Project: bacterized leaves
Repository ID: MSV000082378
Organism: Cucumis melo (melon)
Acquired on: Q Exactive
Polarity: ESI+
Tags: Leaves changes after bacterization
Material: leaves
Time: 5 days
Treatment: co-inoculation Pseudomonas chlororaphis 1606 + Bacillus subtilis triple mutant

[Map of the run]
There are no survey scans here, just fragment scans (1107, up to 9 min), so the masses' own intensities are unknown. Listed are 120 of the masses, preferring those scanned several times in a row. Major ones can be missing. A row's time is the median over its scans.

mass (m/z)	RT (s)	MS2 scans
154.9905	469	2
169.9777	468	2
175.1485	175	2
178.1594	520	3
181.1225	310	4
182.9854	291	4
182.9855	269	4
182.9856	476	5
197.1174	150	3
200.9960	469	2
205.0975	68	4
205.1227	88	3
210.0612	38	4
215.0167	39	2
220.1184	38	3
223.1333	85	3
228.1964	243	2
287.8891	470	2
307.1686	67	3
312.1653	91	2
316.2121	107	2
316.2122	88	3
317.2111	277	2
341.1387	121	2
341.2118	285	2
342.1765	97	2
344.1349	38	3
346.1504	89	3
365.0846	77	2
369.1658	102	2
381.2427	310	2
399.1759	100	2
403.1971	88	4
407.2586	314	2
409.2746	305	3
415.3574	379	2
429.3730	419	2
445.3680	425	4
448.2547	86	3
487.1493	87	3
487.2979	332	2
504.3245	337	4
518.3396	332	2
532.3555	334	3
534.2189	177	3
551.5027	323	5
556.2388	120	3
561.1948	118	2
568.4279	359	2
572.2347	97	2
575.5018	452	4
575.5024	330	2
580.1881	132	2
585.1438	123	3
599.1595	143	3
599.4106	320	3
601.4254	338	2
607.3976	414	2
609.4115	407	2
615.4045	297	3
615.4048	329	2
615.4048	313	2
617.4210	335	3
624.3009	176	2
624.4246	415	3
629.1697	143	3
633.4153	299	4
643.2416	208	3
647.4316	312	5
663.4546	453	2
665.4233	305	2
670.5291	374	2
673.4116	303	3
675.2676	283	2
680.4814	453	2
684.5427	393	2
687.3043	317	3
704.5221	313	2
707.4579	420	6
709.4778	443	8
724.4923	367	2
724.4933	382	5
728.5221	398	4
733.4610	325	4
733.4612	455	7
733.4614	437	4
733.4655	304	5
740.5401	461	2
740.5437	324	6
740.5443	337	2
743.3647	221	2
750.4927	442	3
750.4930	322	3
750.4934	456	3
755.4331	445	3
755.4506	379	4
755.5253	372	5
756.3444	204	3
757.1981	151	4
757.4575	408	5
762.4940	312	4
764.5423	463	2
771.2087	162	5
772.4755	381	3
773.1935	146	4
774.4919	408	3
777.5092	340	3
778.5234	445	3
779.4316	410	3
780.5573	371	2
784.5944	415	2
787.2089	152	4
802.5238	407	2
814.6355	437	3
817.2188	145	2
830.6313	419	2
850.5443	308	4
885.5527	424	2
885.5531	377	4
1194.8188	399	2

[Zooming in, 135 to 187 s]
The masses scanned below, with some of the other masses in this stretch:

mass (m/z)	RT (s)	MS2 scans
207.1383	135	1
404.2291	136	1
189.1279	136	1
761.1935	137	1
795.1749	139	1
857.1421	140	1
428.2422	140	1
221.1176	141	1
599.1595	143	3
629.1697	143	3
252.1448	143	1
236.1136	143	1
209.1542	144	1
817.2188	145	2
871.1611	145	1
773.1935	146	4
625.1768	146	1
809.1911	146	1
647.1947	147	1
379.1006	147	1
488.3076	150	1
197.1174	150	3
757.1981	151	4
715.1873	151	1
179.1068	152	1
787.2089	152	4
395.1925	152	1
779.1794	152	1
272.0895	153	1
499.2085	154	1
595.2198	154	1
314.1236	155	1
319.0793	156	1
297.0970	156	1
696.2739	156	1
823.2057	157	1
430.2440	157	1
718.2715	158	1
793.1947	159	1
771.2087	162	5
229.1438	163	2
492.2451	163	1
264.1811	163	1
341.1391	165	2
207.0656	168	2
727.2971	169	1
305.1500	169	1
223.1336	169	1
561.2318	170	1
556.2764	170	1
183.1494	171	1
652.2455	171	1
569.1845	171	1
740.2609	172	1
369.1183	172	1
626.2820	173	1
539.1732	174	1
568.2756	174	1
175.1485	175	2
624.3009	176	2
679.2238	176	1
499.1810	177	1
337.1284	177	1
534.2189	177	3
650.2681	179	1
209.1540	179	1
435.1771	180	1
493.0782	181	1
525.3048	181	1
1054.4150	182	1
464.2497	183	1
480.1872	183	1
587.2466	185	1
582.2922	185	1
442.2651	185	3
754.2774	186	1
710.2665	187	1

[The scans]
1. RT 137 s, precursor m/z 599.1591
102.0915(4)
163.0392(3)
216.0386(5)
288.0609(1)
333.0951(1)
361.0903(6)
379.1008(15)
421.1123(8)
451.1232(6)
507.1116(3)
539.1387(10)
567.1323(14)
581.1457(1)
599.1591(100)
Likely formula C24H32O16 ([M+Na]+, ion C24H32NaO16+). Estimated probability 0.86.
Annotated peaks:
- m/z 163.0392 C9H7O3+
- m/z 216.0386 C10H9NaO4+•
- m/z 333.0951 C15H18NaO7+
- m/z 361.0903 C16H18NaO8+
- m/z 379.1008 C16H20NaO9+
- m/z 451.1232 C21H23O11+
- m/z 507.1116 C21H24NaO13+ loss of C3H8O3
- m/z 539.1387 C22H28NaO14+ loss of C2H4O2
- m/z 567.1323 C23H28NaO15+ loss of CH4O
- m/z 599.1591 C24H32NaO16+ (precursor)

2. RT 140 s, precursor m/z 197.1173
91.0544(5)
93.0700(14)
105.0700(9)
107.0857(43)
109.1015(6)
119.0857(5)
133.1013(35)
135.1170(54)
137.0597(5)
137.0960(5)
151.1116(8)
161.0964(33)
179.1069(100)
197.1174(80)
[M+H]+, C11H16O3, CC1(C)CC(O)CC2(C)OC(=O)C=C12, Loliolide [level 2].
Annotated peaks:
- m/z 91.0544 C7H7+
- m/z 93.0700 C7H9+
- m/z 105.0700 C8H9+ loss of C3H8O3
- m/z 107.0857 C8H11+ loss of C3H6O3
- m/z 109.1015 C8H13+ loss of C3H4O3
- m/z 119.0857 C9H11+ loss of C2H6O3
- m/z 133.1013 C10H13+ loss of CH2O2 + H2O
- m/z 135.1170 C10H15+ loss of CH2O3
- m/z 137.0597 C8H9O2+ loss of C3H8O
- m/z 137.0960 C9H13O+ loss of C2H4O2
- m/z 151.1116 C10H15O+ loss of CH2O2
- m/z 161.0964 C11H13O+ loss of 2 H2O
- m/z 179.1069 C11H15O2+ loss of H2O
- m/z 197.1174 C11H17O3+ (precursor)

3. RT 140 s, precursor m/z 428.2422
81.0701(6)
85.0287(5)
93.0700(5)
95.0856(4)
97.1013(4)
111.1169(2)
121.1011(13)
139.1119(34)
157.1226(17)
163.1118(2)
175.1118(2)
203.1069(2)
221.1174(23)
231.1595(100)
Fragments with one fitting formula: 157.1226 C9H17O2+, 139.1119 C9H15O+, 121.1011 C9H13+, 93.0700 C7H9+, 81.0701 C6H9+. Ranked ion formulas (unconfirmed): C25H34NO5+ 0.38. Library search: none.

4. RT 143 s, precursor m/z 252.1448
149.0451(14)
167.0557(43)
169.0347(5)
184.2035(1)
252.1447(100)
Likely siloxane background ion. Estimated probability 0.95.

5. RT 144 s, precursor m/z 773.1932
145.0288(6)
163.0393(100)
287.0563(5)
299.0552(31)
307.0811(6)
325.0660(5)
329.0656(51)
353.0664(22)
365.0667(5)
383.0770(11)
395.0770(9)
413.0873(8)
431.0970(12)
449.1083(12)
Likely formula C36H36O19 ([M+H]+, ion C36H37O19+). Estimated probability 1.00.
Annotated peaks:
- m/z 145.0288 C9H5O2+
- m/z 163.0393 C9H7O3+
- m/z 299.0552 C16H11O6+
- m/z 307.0811 C15H15O7+
- m/z 329.0656 C17H13O7+
- m/z 353.0664 C19H13O7+
- m/z 365.0667 C20H13O7+
- m/z 383.0770 C20H15O8+
- m/z 395.0770 C21H15O8+
- m/z 413.0873 C21H17O9+
- m/z 431.0970 C21H19O10+
- m/z 449.1083 C21H21O11+
Chance of each structure for C36H36O19 [M+H]+:
- O=C(C=Cc1ccc(O)c(O)c1)OCC1OC(OC2C(c3c(O)cc4oc(-c5ccc(O)c(O)c5)cc(=O)c4c3O)OC(CO)C(O)C2O)C(O)C(O)C1O (in silico) (0.14)
- O=C(C=Cc1ccc(O)c(O)c1)OCC1OC(Oc2cc3oc(-c4ccc(O)c(O)c4)cc(=O)c3c(O)c2C2OC(CO)C(O)C(O)C2O)C(O)C(O)C1O (in silico) (0.06)
- something else (0.80)

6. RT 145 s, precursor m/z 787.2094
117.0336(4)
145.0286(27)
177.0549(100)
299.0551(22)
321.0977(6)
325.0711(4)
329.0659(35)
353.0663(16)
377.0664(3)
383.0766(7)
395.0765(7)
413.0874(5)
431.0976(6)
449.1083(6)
[M+H]+ of C37H38O19: COc1cc(C=CC(=O)OCC2OC(OC3C(c4c(O)cc5oc(-c6ccc(O)c(O)c6)cc(=O)c5c4O)OC(CO)C(O)C3O)C(O)C(O)C2O)ccc1O, or an isomer much like it. Estimated probability 0.99.
Annotated peaks:
- m/z 117.0336 C8H5O+
- m/z 145.0286 C9H5O2+
- m/z 177.0549 C10H9O3+
- m/z 299.0551 C16H11O6+
- m/z 321.0977 C16H17O7+
- m/z 329.0659 C17H13O7+
- m/z 353.0663 C19H13O7+
- m/z 383.0766 C20H15O8+
- m/z 395.0765 C21H15O8+
- m/z 413.0874 C21H17O9+
- m/z 431.0976 C21H19O10+
- m/z 449.1083 C21H21O11+
Chance of each structure for C37H38O19 [M+H]+:
- COc1cc(C=CC(=O)OCC2OC(OC3C(c4c(O)cc5oc(-c6ccc(O)c(O)c6)cc(=O)c5c4O)OC(CO)C(O)C3O)C(O)C(O)C2O)ccc1O (0.19)
- 7-O-(6-feruoylglucosyl)isoorientin, COc1cc(C=CC(=O)OCC2OC(Oc3cc4oc(-c5ccc(O)c(O)c5)cc(=O)c4c(O)c3C3OC(CO)C(O)C(O)C3O)C(O)C(O)C2O)ccc1O (0.08)
- something else (0.73)

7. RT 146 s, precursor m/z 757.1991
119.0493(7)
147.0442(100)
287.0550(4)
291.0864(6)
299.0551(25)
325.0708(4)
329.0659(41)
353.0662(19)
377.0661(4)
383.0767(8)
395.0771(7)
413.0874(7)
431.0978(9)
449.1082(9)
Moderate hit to Isoorientin-2''-O-(6'''-(E)-P-coumaroyl)-glucoside, O=C(C=Cc1ccc(O)cc1)OCC1OC(OC2C(c3c(O)cc4oc(-c5ccc(O)c(O)c5)cc(=O)c4c3O)OC(CO)C(O)C2O)C(O)C(O)C1O; C36H36O18 as [M+H]+. The formula is firmer than the structure.
Annotated peaks:
- m/z 147.0442 C9H7O2+
- m/z 287.0550 C15H11O6+
- m/z 291.0864 C15H15O6+
- m/z 299.0551 C16H11O6+
- m/z 329.0659 C17H13O7+
- m/z 353.0662 C19H13O7+
- m/z 377.0661 C21H13O7+
- m/z 383.0767 C20H15O8+
- m/z 413.0874 C21H17O9+
- m/z 449.1082 C21H21O11+

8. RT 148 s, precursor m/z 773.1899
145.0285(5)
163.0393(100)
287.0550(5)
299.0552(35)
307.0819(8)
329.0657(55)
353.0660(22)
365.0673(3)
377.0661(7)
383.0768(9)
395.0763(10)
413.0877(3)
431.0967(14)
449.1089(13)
Likely formula C36H36O19 ([M+H]+, ion C36H37O19+). Estimated probability 1.00.
Annotated peaks:
- m/z 145.0285 C9H5O2+
- m/z 163.0393 C9H7O3+
- m/z 287.0550 C15H11O6+
- m/z 299.0552 C16H11O6+
- m/z 307.0819 C15H15O7+
- m/z 329.0657 C17H13O7+
- m/z 353.0660 C19H13O7+
- m/z 377.0661 C21H13O7+
- m/z 383.0768 C20H15O8+
- m/z 395.0763 C21H15O8+
- m/z 431.0967 C21H19O10+
- m/z 449.1089 C21H21O11+
Chance of each structure for C36H36O19 [M+H]+:
- O=C(C=Cc1ccc(O)c(O)c1)OCC1OC(OC2C(c3c(O)cc4oc(-c5ccc(O)c(O)c5)cc(=O)c4c3O)OC(CO)C(O)C2O)C(O)C(O)C1O (in silico) (0.14)
- O=C(C=Cc1ccc(O)c(O)c1)OCC1OC(Oc2cc3oc(-c4ccc(O)c(O)c4)cc(=O)c3c(O)c2C2OC(CO)C(O)C(O)C2O)C(O)C(O)C1O (in silico) (0.06)
- something else (0.80)

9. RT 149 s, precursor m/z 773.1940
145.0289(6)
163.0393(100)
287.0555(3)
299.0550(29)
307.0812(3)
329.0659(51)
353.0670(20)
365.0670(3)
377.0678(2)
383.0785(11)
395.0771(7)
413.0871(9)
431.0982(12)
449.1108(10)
Likely formula C36H36O19 ([M+H]+, ion C36H37O19+). Estimated probability 1.00.
Annotated peaks:
- m/z 145.0289 C9H5O2+
- m/z 163.0393 C9H7O3+
- m/z 299.0550 C16H11O6+
- m/z 329.0659 C17H13O7+
- m/z 353.0670 C19H13O7+
- m/z 395.0771 C21H15O8+
- m/z 413.0871 C21H17O9+
- m/z 431.0982 C21H19O10+
Chance of each structure for C36H36O19 [M+H]+:
- O=C(C=Cc1ccc(O)c(O)c1)OCC1OC(OC2C(c3c(O)cc4oc(-c5ccc(O)c(O)c5)cc(=O)c4c3O)OC(CO)C(O)C2O)C(O)C(O)C1O (in silico) (0.14)
- O=C(C=Cc1ccc(O)c(O)c1)OCC1OC(Oc2cc3oc(-c4ccc(O)c(O)c4)cc(=O)c3c(O)c2C2OC(CO)C(O)C(O)C2O)C(O)C(O)C1O (in silico) (0.06)
- something else (0.80)

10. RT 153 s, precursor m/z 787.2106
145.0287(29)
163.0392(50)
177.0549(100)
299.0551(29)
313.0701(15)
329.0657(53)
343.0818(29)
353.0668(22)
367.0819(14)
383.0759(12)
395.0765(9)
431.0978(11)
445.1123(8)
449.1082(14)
Likely formula C37H38O19 ([M+H]+, ion C37H39O19+). Estimated probability 0.98. Class: Flavonoids.
Annotated peaks:
- m/z 145.0287 C9H5O2+
- m/z 163.0392 C9H7O3+
- m/z 177.0549 C10H9O3+
- m/z 299.0551 C16H11O6+
- m/z 313.0701 C17H13O6+
- m/z 329.0657 C17H13O7+
- m/z 343.0818 C18H15O7+
- m/z 353.0668 C19H13O7+
- m/z 367.0819 C20H15O7+
- m/z 383.0759 C20H15O8+
- m/z 395.0765 C21H15O8+
- m/z 431.0978 C21H19O10+
- m/z 445.1123 C22H21O10+
- m/z 449.1082 C21H21O11+
Chance of each structure for C37H38O19 [M+H]+:
- COc1cc(C=CC(=O)OCC2OC(OC3C(c4c(O)cc5oc(-c6ccc(O)c(O)c6)cc(=O)c5c4O)OC(CO)C(O)C3O)C(O)C(O)C2O)ccc1O (0.16)
- 7-O-(6-feruoylglucosyl)isoorientin, COc1cc(C=CC(=O)OCC2OC(Oc3cc4oc(-c5ccc(O)c(O)c5)cc(=O)c4c(O)c3C3OC(CO)C(O)C(O)C3O)C(O)C(O)C2O)ccc1O (0.08)
- something else (0.76)

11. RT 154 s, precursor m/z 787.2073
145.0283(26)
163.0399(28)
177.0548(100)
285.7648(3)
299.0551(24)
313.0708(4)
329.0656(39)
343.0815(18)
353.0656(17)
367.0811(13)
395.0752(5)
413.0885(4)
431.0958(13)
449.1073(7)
Likely formula C37H38O19 ([M+H]+, ion C37H39O19+). Estimated probability 0.97.
Annotated peaks:
- m/z 145.0283 C9H5O2+
- m/z 163.0399 C9H7O3+
- m/z 177.0548 C10H9O3+
- m/z 299.0551 C16H11O6+
- m/z 313.0708 C17H13O6+
- m/z 329.0656 C17H13O7+
- m/z 343.0815 C18H15O7+
- m/z 353.0656 C19H13O7+
- m/z 367.0811 C20H15O7+
- m/z 395.0752 C21H15O8+
- m/z 449.1073 C21H21O11+
Chance of each structure for C37H38O19 [M+H]+:
- COc1cc(C=CC(=O)OCC2OC(OC3C(c4c(O)cc5oc(-c6ccc(O)c(O)c6)cc(=O)c5c4O)OC(CO)C(O)C3O)C(O)C(O)C2O)ccc1O (0.16)
- 7-O-(6-feruoylglucosyl)isoorientin, COc1cc(C=CC(=O)OCC2OC(Oc3cc4oc(-c5ccc(O)c(O)c5)cc(=O)c4c(O)c3C3OC(CO)C(O)C(O)C3O)C(O)C(O)C2O)ccc1O (0.08)
- something else (0.76)

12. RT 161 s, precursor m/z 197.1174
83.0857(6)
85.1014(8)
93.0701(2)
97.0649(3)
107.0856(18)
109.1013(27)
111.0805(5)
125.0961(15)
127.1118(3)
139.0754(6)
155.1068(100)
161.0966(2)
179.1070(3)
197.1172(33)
Ion formula C11H17O3+; adduct and structure open. Estimated probability 1.00.
Annotated peaks:
- m/z 83.0857 C6H11+
- m/z 85.1014 C6H13+
- m/z 107.0856 C8H11+ loss of C3H6O3
- m/z 109.1013 C8H13+ loss of C3H4O3
- m/z 111.0805 C7H11O+ loss of C4H6O2
- m/z 125.0961 C8H13O+ loss of C3H4O2
- m/z 139.0754 C8H11O2+ loss of C3H6O
- m/z 155.1068 C9H15O2+ loss of C2H2O
- m/z 197.1172 C11H17O3+ (precursor)

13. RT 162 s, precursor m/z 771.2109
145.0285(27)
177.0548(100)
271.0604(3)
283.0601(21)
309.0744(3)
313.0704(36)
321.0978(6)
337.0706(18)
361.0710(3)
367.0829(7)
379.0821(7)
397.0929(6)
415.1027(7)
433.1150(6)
Ion formula C37H39O18+; adduct and structure open. Estimated probability 1.00.
Annotated peaks:
- m/z 145.0285 C9H5O2+
- m/z 177.0548 C10H9O3+
- m/z 283.0601 C16H11O5+
- m/z 313.0704 C17H13O6+
- m/z 321.0978 C16H17O7+
- m/z 337.0706 C19H13O6+
- m/z 379.0821 C21H15O7+
- m/z 397.0929 C21H17O8+
- m/z 415.1027 C21H19O9+

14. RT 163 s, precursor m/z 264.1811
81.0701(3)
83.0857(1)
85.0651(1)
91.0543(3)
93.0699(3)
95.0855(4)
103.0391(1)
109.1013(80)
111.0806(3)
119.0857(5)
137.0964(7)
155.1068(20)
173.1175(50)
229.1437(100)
Tentatively the lipid MG 9:1;O (C12H22O5, [M+NH4]+). Estimated probability 0.57.
Annotated peaks:
- m/z 95.0855 C7H11+
- m/z 109.1013 C8H13+
- m/z 119.0857 C9H11+
- m/z 137.0964 C9H13O+
- m/z 155.1068 C9H15O2+
- m/z 173.1175 C9H17O3+ loss of C3H9NO2
- m/z 229.1437 C12H21O4+ loss of H2O + NH3

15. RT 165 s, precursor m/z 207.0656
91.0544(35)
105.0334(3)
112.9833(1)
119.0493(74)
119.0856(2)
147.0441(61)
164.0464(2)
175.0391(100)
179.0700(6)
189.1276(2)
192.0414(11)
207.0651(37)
Ion formula C11H11O4+; adduct and structure open. Estimated probability 1.00.
Annotated peaks:
- m/z 91.0544 C7H7+
- m/z 119.0493 C8H7O+ loss of C3H4O3
- m/z 147.0441 C9H7O2+ loss of C2H4O2
- m/z 175.0391 C10H7O3+ loss of CH4O
- m/z 179.0700 C10H11O3+ loss of CO
- m/z 192.0414 C10H8O4+•
- m/z 207.0651 C11H11O4+ (precursor)

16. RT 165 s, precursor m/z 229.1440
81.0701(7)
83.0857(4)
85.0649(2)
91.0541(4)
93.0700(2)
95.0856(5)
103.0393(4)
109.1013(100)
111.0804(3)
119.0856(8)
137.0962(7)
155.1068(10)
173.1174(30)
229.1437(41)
Comes out with scan 14, and the two masses fit one molecule, C12H22O5, as [M+NH4]+ there and [M+H-H2O]+ here. The ion is then C12H21O4+.
Annotated peaks:
- m/z 81.0701 C6H9+
- m/z 91.0541 C7H7+
- m/z 95.0856 C7H11+
- m/z 109.1013 C8H13+
- m/z 119.0856 C9H11+
- m/z 137.0962 C9H13O+ loss of C3H8O3
- m/z 155.1068 C9H15O2+ loss of C3H6O2
- m/z 173.1174 C9H17O3+ loss of C3H4O
- m/z 229.1437 C12H21O4+ (precursor)

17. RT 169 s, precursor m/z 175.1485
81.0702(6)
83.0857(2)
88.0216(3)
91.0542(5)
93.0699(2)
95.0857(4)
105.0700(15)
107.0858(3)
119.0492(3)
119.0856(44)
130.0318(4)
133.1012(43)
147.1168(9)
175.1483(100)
Ion formula C13H19+; adduct and structure open. Estimated probability 1.00.
Annotated peaks:
- m/z 81.0702 C6H9+ loss of C7H10
- m/z 91.0542 C7H7+ loss of C6H12
- m/z 93.0699 C7H9+ loss of C6H10
- m/z 95.0857 C7H11+ loss of C6H8
- m/z 105.0700 C8H9+ loss of C5H10
- m/z 107.0858 C8H11+ loss of C5H8
- m/z 119.0856 C9H11+ loss of C4H8
- m/z 133.1012 C10H13+ loss of C3H6
- m/z 147.1168 C11H15+ loss of C2H4
- m/z 175.1483 C13H19+ (precursor)
Chance of each structure for C13H20O [M+H-H2O]+:
- 2,5,5-trimethyl-1,3,6,7-tetrahydronaphthalen-2-ol, CC1(O)CC=C2C(=CCCC2(C)C)C1 (0.12)
- CC1=CC2=CC(O)CC(C)(C)C2CC1 (in silico) (0.03)
- something else (0.85)

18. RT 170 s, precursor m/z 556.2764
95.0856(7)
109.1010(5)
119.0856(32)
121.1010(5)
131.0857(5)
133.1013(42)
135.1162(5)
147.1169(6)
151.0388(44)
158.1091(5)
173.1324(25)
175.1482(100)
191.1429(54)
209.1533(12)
Likely formula C27H38O11 ([M+NH4]+, ion C27H42NO11+). Estimated probability 0.97.
Annotated peaks:
- m/z 95.0856 C7H11+
- m/z 109.1010 C8H13+
- m/z 119.0856 C9H11+
- m/z 121.1010 C9H13+
- m/z 131.0857 C10H11+
- m/z 133.1013 C10H13+
- m/z 135.1162 C10H15+
- m/z 147.1169 C11H15+
- m/z 151.0388 C8H7O3+
- m/z 173.1324 C13H17+
- m/z 175.1482 C13H19+
- m/z 191.1429 C13H19O+
- m/z 209.1533 C13H21O2+

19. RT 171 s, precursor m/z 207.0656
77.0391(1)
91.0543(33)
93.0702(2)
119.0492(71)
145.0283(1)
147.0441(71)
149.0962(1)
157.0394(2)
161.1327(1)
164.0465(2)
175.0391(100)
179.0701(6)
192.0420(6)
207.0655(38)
Ion formula C11H11O4+; adduct and structure open. Estimated probability 1.00.
Annotated peaks:
- m/z 91.0543 C7H7+
- m/z 119.0492 C8H7O+ loss of C3H4O3
- m/z 147.0441 C9H7O2+ loss of C2H4O2
- m/z 175.0391 C10H7O3+ loss of CH4O
- m/z 179.0701 C10H11O3+ loss of CO
- m/z 207.0655 C11H11O4+ (precursor)

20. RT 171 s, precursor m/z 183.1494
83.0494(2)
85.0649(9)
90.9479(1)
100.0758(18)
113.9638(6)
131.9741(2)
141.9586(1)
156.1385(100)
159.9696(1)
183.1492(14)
Likely formula C10H18N2O ([M+H]+, ion C10H19N2O+). Estimated probability 0.98.
Annotated peaks:
- m/z 85.0649 C5H9O+ loss of C5H10N2
- m/z 100.0758 C5H10NO+ loss of C5H9N
- m/z 156.1385 C9H18NO+ loss of HCN
- m/z 183.1492 C10H19N2O+ (precursor)

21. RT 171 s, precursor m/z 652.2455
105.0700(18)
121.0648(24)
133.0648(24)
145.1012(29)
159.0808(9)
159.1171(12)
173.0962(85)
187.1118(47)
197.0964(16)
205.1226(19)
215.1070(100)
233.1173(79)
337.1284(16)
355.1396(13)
Likely formula C27H38O17 ([M+NH4]+, ion C27H42NO17+). Estimated probability 0.80.
Annotated peaks:
- m/z 105.0700 C8H9+
- m/z 121.0648 C8H9O+
- m/z 133.0648 C9H9O+
- m/z 145.1012 C11H13+
- m/z 159.0808 C11H11O+
- m/z 159.1171 C12H15+
- m/z 173.0962 C12H13O+
- m/z 187.1118 C13H15O+
- m/z 197.0964 C14H13O+
- m/z 205.1226 C13H17O2+
- m/z 215.1070 C14H15O2+
- m/z 233.1173 C14H17O3+
- m/z 337.1284 C17H21O7+
- m/z 355.1396 C17H23O8+

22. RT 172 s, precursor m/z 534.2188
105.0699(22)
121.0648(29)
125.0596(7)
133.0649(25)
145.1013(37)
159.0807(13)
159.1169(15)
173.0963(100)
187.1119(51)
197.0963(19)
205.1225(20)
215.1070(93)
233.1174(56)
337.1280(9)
Likely formula C23H32O13 ([M+NH4]+, ion C23H36NO13+). Estimated probability 1.00.
Annotated peaks:
- m/z 105.0699 C8H9+
- m/z 121.0648 C8H9O+
- m/z 125.0596 C7H9O2+
- m/z 133.0649 C9H9O+
- m/z 145.1013 C11H13+
- m/z 159.0807 C11H11O+
- m/z 159.1169 C12H15+
- m/z 173.0963 C12H13O+
- m/z 187.1119 C13H15O+
- m/z 197.0963 C14H13O+
- m/z 205.1225 C13H17O2+
- m/z 215.1070 C14H15O2+
- m/z 233.1174 C14H17O3+
- m/z 337.1280 C17H21O7+

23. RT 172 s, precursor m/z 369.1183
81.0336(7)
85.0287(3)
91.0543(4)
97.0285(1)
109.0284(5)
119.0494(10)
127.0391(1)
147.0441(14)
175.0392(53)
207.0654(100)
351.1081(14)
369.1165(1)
Ion formula C17H21O9+; adduct and structure open. Estimated probability 1.00.
Annotated peaks:
- m/z 81.0336 C5H5O+
- m/z 91.0543 C7H7+
- m/z 109.0284 C6H5O2+
- m/z 119.0494 C8H7O+
- m/z 147.0441 C9H7O2+
- m/z 175.0392 C10H7O3+
- m/z 207.0654 C11H11O4+
- m/z 351.1081 C17H19O8+ loss of H2O
- m/z 369.1165 C17H21O9+ (precursor)

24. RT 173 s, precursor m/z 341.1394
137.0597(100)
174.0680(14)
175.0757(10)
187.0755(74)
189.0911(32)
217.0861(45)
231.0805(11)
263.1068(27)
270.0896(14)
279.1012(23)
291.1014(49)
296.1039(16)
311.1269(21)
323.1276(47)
Ion formula C20H21O5+; adduct and structure open. Estimated probability 1.00.
Annotated peaks:
- m/z 137.0597 C8H9O2+
- m/z 174.0680 C11H10O2+•
- m/z 175.0757 C11H11O2+
- m/z 187.0755 C12H11O2+
- m/z 189.0911 C12H13O2+
- m/z 217.0861 C13H13O3+
- m/z 231.0805 C17H11O+
- m/z 263.1068 C18H15O2+ loss of C2H6O3
- m/z 270.0896 C16H14O4+•
- m/z 279.1012 C18H15O3+ loss of C2H6O2
- m/z 291.1014 C19H15O3+
- m/z 296.1039 C18H16O4+•
- m/z 311.1269 C19H19O4+ loss of CH2O
- m/z 323.1276 C20H19O4+ loss of H2O

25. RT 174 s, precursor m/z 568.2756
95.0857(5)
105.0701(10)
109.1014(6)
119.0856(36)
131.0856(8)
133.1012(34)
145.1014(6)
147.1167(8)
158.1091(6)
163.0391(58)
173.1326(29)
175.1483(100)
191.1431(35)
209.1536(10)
Likely formula C28H38O11 ([M+NH4]+, ion C28H42NO11+). Estimated probability 0.98.
Annotated peaks:
- m/z 95.0857 C7H11+
- m/z 105.0701 C8H9+
- m/z 109.1014 C8H13+
- m/z 119.0856 C9H11+
- m/z 131.0856 C10H11+
- m/z 133.1012 C10H13+
- m/z 145.1014 C11H13+
- m/z 147.1167 C11H15+
- m/z 163.0391 C9H7O3+
- m/z 173.1326 C13H17+
- m/z 175.1483 C13H19+
- m/z 191.1431 C13H19O+
- m/z 209.1536 C13H21O2+
Chance of each structure for C28H38O11 [M+NH4]+:
- CC(C=CC1(O)C(C)CC(=O)CC1(C)C)OC1OC(COC(=O)C=Cc2ccc(O)c(O)c2)C(O)C(O)C1O (0.17)
- something else (0.83)

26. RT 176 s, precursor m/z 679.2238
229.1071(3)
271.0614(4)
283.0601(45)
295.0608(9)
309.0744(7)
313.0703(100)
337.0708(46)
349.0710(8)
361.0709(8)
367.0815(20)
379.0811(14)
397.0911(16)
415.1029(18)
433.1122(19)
Likely formula C32H38O16 ([M+H]+, ion C32H39O16+). Estimated probability 0.99.
Annotated peaks:
- m/z 283.0601 C16H11O5+
- m/z 295.0608 C17H11O5+
- m/z 313.0703 C17H13O6+
- m/z 337.0708 C19H13O6+
- m/z 349.0710 C20H13O6+
- m/z 361.0709 C21H13O6+
- m/z 367.0815 C20H15O7+
- m/z 379.0811 C21H15O7+
- m/z 397.0911 C21H17O8+
- m/z 415.1029 C21H19O9+
- m/z 433.1122 C21H21O10+

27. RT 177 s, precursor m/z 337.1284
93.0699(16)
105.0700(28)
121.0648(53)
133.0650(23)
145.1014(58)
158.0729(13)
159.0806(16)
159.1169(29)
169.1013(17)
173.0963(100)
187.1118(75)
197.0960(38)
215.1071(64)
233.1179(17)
Ion formula C17H21O7+; adduct and structure open. Estimated probability 1.00.
Annotated peaks:
- m/z 93.0699 C7H9+
- m/z 105.0700 C8H9+
- m/z 121.0648 C8H9O+
- m/z 133.0650 C9H9O+
- m/z 145.1014 C11H13+
- m/z 158.0729 C11H10O+•
- m/z 159.0806 C11H11O+
- m/z 159.1169 C12H15+
- m/z 169.1013 C13H13+
- m/z 173.0963 C12H13O+
- m/z 187.1118 C13H15O+
- m/z 197.0960 C14H13O+
- m/z 215.1071 C14H15O2+
- m/z 233.1179 C14H17O3+

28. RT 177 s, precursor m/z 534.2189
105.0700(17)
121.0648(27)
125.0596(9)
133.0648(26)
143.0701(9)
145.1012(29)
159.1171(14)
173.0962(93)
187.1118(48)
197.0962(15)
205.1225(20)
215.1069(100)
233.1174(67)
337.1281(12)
Likely formula C23H32O13 ([M+NH4]+, ion C23H36NO13+). Estimated probability 1.00.
Annotated peaks:
- m/z 105.0700 C8H9+
- m/z 121.0648 C8H9O+
- m/z 125.0596 C7H9O2+
- m/z 133.0648 C9H9O+
- m/z 143.0701 C7H11O3+
- m/z 145.1012 C11H13+
- m/z 159.1171 C12H15+
- m/z 173.0962 C12H13O+
- m/z 187.1118 C13H15O+
- m/z 197.0962 C14H13O+
- m/z 205.1225 C13H17O2+
- m/z 215.1069 C14H15O2+
- m/z 233.1174 C14H17O3+
- m/z 337.1281 C17H21O7+

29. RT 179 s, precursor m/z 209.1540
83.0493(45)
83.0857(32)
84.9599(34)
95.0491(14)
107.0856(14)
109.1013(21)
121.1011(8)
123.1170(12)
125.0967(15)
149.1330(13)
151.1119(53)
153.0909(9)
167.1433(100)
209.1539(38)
Ion formula C13H21O2+; adduct and structure open. Estimated probability 1.00.
Annotated peaks:
- m/z 83.0493 C5H7O+
- m/z 83.0857 C6H11+
- m/z 95.0491 C6H7O+
- m/z 107.0856 C8H11+
- m/z 109.1013 C8H13+
- m/z 121.1011 C9H13+ loss of C4H8O2
- m/z 123.1170 C9H15+ loss of C4H6O2
- m/z 125.0967 C8H13O+ loss of C5H8O
- m/z 149.1330 C11H17+ loss of C2H4O2
- m/z 151.1119 C10H15O+ loss of C3H6O
- m/z 153.0909 C9H13O2+ loss of C4H8
- m/z 167.1433 C11H19O+ loss of C2H2O
- m/z 209.1539 C13H21O2+ (precursor)

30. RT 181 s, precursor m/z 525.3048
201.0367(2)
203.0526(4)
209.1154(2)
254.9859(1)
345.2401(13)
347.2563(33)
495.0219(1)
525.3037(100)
Likely formula C26H46O9 ([M+Na]+, ion C26H46NaO9+). Estimated probability 0.97.
Annotated peaks:
- m/z 201.0367 C6H10NaO6+
- m/z 203.0526 C6H12NaO6+
- m/z 209.1154 C10H18NaO3+
- m/z 345.2401 C20H34NaO3+
- m/z 347.2563 C20H36NaO3+
- m/z 525.3037 C26H46NaO9+ (precursor)

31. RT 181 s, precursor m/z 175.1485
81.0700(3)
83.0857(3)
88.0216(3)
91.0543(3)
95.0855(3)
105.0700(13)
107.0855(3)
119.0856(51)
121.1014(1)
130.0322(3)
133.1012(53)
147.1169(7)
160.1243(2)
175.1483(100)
Ion formula C13H19+; adduct and structure open. Estimated probability 1.00.
Annotated peaks:
- m/z 81.0700 C6H9+ loss of C7H10
- m/z 83.0857 C6H11+ loss of C7H8
- m/z 91.0543 C7H7+ loss of C6H12
- m/z 95.0855 C7H11+ loss of C6H8
- m/z 105.0700 C8H9+ loss of C5H10
- m/z 107.0855 C8H11+ loss of C5H8
- m/z 119.0856 C9H11+ loss of C4H8
- m/z 133.1012 C10H13+ loss of C3H6
- m/z 147.1169 C11H15+ loss of C2H4
- m/z 175.1483 C13H19+ (precursor)
Chance of each structure for C13H20O [M+H-H2O]+:
- 2,5,5-trimethyl-1,3,6,7-tetrahydronaphthalen-2-ol, CC1(O)CC=C2C(=CCCC2(C)C)C1 (0.12)
- CC1=CC2=CC(O)CC(C)(C)C2CC1 (in silico) (0.03)
- something else (0.85)

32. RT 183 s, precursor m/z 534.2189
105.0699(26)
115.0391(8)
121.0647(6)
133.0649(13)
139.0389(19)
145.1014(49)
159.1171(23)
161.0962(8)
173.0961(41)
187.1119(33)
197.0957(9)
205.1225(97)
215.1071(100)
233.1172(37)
Likely formula C23H32O13 ([M+NH4]+, ion C23H36NO13+). Estimated probability 0.97.
Annotated peaks:
- m/z 105.0699 C8H9+
- m/z 115.0391 C5H7O3+
- m/z 121.0647 C8H9O+
- m/z 133.0649 C9H9O+
- m/z 139.0389 C7H7O3+
- m/z 145.1014 C11H13+
- m/z 159.1171 C12H15+
- m/z 161.0962 C11H13O+
- m/z 173.0961 C12H13O+
- m/z 187.1119 C13H15O+
- m/z 197.0957 C14H13O+
- m/z 205.1225 C13H17O2+
- m/z 215.1071 C14H15O2+
- m/z 233.1172 C14H17O3+

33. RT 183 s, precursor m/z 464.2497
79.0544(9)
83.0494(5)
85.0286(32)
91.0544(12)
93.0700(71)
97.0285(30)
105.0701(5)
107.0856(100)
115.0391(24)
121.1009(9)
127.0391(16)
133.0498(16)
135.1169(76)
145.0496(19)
[M+NH4]+ of C21H34O10; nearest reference C12CC=C(COC3OC(COC4OCC(O)(CO)C4O)C(O)C(O)C3O)C(C1)C2(C)C, or a close isomer. The isomer [(1S,5R)-6,6-Dimethylbicyclo[3.1.1]hept-2-en-2-yl]methyl 6-O-alpha-L-arabinopyranosyl-beta-D-glucopyranoside (CC1(C)C2CC=C(COC3OC(COC4OCC(O)C(O)C4O)C(O)C(O)C3O)C1C2) fits about as well.
Annotated peaks:
- m/z 79.0544 C6H7+
- m/z 85.0286 C4H5O2+
- m/z 91.0544 C7H7+
- m/z 93.0700 C7H9+
- m/z 97.0285 C5H5O2+
- m/z 105.0701 C8H9+
- m/z 107.0856 C8H11+
- m/z 115.0391 C5H7O3+
- m/z 127.0391 C6H7O3+
- m/z 133.0498 C5H9O4+
- m/z 135.1169 C10H15+
- m/z 145.0496 C6H9O4+

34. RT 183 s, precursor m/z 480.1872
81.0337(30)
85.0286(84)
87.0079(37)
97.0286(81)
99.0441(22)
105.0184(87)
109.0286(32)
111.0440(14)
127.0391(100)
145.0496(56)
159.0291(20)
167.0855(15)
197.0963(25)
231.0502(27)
Likely formula C23H26O10 ([M+NH4]+, ion C23H30NO10+). Estimated probability 0.97.
Annotated peaks:
- m/z 81.0337 C5H5O+
- m/z 85.0286 C4H5O2+
- m/z 87.0079 C3H3O3+
- m/z 97.0286 C5H5O2+
- m/z 99.0441 C5H7O2+
- m/z 105.0184 C3H5O4+
- m/z 109.0286 C6H5O2+
- m/z 111.0440 C6H7O2+
- m/z 127.0391 C6H7O3+
- m/z 145.0496 C6H9O4+
- m/z 159.0291 C6H7O5+
- m/z 167.0855 C13H11+
- m/z 197.0963 C14H13O+
- m/z 231.0502 C9H11O7+
Chance of each structure for C23H26O10 [M+NH4]+:
- O=C(O)CC(=O)OCC1OC(OC(c2ccccc2)C(O)c2ccccc2)C(O)C(O)C1O (in silico) (0.16)
- something else (0.84)

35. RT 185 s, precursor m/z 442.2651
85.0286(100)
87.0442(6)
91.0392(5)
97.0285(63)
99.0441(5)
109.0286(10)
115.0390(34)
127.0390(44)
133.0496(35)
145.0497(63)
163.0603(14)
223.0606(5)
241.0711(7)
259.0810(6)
[M+NH4]+, C19H36O10, OC1C(OCCCCCCCC)OC(COC2OCC(O)C(O)C2O)C(O)C1O, 2-octoxy-6-[[(2S,3R,4S,5R)-3,4,5-trihydroxyoxan-2-yl]oxymethyl]oxane-3,4,5-triol [level 2] No standard was run, so an isomer is possible.
Annotated peaks:
- m/z 85.0286 C4H5O2+
- m/z 87.0442 C4H7O2+
- m/z 91.0392 C3H7O3+
- m/z 97.0285 C5H5O2+
- m/z 99.0441 C5H7O2+
- m/z 109.0286 C6H5O2+
- m/z 115.0390 C5H7O3+
- m/z 127.0390 C6H7O3+
- m/z 133.0496 C5H9O4+
- m/z 145.0497 C6H9O4+
- m/z 163.0603 C6H11O5+
- m/z 223.0606 C11H11O5+
- m/z 241.0711 C11H13O6+

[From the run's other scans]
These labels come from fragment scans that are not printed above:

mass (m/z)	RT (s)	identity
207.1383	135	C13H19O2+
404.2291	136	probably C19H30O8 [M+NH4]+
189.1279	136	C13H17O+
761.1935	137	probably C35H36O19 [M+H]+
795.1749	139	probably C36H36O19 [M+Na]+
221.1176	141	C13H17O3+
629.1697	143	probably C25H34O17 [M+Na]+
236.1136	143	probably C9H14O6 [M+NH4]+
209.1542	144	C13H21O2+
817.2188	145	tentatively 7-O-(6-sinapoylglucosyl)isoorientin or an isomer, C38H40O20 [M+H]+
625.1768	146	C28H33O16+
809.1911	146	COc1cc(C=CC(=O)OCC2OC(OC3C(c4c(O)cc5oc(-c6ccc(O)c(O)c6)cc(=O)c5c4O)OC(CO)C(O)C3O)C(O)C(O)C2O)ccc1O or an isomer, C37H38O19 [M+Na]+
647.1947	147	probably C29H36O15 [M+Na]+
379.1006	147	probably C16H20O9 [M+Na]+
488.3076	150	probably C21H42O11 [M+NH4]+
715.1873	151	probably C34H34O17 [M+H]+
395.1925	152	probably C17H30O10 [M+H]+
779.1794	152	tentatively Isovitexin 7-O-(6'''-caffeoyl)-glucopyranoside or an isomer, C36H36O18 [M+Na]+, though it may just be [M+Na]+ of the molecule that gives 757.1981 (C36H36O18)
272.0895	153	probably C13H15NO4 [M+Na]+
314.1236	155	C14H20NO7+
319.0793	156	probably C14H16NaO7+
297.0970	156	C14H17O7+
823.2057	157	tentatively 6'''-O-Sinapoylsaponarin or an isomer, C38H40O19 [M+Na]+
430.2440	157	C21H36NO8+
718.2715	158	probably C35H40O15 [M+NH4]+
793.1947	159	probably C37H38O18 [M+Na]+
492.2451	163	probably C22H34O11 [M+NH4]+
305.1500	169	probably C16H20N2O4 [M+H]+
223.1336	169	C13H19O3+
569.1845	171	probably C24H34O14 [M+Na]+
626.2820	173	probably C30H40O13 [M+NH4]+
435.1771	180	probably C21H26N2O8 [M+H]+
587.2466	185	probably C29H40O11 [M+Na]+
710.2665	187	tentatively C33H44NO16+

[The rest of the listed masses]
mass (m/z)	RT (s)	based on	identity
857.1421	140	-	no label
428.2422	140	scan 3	no label
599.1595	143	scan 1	probably C24H32O16 [M+Na]+
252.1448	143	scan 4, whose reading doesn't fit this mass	no label
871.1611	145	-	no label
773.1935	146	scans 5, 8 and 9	probably C36H36O19 [M+H]+
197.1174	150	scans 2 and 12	putatively Loliolide, C11H16O3 [M+H]+
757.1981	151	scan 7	tentatively Isoorientin-2''-O-(6'''-(E)-P-coumaroyl)-glucoside or an isomer, C36H36O18 [M+H]+
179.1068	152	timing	probably [M+H-H2O]+ of the molecule that gives 197.1174 (putatively Loliolide)
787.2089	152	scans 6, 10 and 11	COc1cc(C=CC(=O)OCC2OC(OC3C(c4c(O)cc5oc(-c6ccc(O)c(O)c6)cc(=O)c5c4O)OC(CO)C(O)C3O)C(O)C(O)C2O)ccc1O or an isomer, C37H38O19 [M+H]+
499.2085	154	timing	probably [2M+H]+ of the molecule that gives 272.0895 (C13H15NO4)
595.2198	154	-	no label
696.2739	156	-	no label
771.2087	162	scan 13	C37H39O18+
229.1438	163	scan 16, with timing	probably [M+H-H2O]+ of the molecule that gives 264.1811 (tentatively MG 9:1;O)
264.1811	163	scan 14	tentatively MG 9:1;O, C12H22O5 [M+NH4]+
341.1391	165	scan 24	C20H21O5+
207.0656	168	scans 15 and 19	C11H11O4+
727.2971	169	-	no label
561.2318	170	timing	probably [M+Na]+ of the molecule that gives 556.2764 (C27H38O11)
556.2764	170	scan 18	probably C27H38O11 [M+NH4]+
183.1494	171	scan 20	probably C10H18N2O [M+H]+
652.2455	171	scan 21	probably C27H38O17 [M+NH4]+
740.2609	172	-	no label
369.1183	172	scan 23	C17H21O9+
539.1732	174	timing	probably [M+Na]+ of the molecule that gives 534.2189 (C23H32O13)
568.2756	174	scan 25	probably C28H38O11 [M+NH4]+
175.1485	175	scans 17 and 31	C13H19+
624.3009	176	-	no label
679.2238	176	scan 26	probably C32H38O16 [M+H]+
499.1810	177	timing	probably [M+H-H2O]+ of the molecule that gives 534.2189 (C23H32O13)
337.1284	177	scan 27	C17H21O7+
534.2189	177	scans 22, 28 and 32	probably C23H32O13 [M+NH4]+
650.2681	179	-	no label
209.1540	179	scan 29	C13H21O2+
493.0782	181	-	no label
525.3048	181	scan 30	probably C26H46O9 [M+Na]+
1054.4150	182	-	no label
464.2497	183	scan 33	tentatively CC1(C)C2CC=C(COC3OC(COC4OCC(O)(CO)C4O)C(O)C(O)C3O)C1C2 or an isomer, C21H34O10 [M+NH4]+
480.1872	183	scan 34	probably C23H26O10 [M+NH4]+
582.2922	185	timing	probably [M+NH4]+ of the molecule that gives 587.2466 (C29H40O11)
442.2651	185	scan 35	putatively 2-octoxy-6-[[(2S,3R,4S,5R)-3,4,5-trihydroxyoxan-2-yl]oxymethyl]oxane-3,4,5-triol or an isomer, C19H36O10 [M+NH4]+
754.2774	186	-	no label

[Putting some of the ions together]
- At 150 s, 2 masses probably come from one molecule, putatively Loliolide (C11H16O3): 197.1174 [M+H]+ and 179.1068 [M+H-H2O]+.
- At 153 s, 2 masses probably come from one molecule, C13H15NO4: 272.0895 [M+Na]+ and 499.2085 [2M+H]+.
- At 163 s, 2 masses probably come from one molecule, tentatively MG 9:1;O (C12H22O5): 264.1811 [M+NH4]+ and 229.1438 [M+H-H2O]+.
- At 170 s, 2 masses probably come from one molecule, C27H38O11: 556.2764 [M+NH4]+ and 561.2318 [M+Na]+.
- At 177 s, 3 masses probably come from one molecule, C23H32O13: 534.2189 [M+NH4]+, 539.1732 [M+Na]+ and 499.1810 [M+H-H2O]+.
- At 185 s, 2 masses probably come from one molecule, C29H40O11: 587.2466 [M+Na]+ and 582.2922 [M+NH4]+.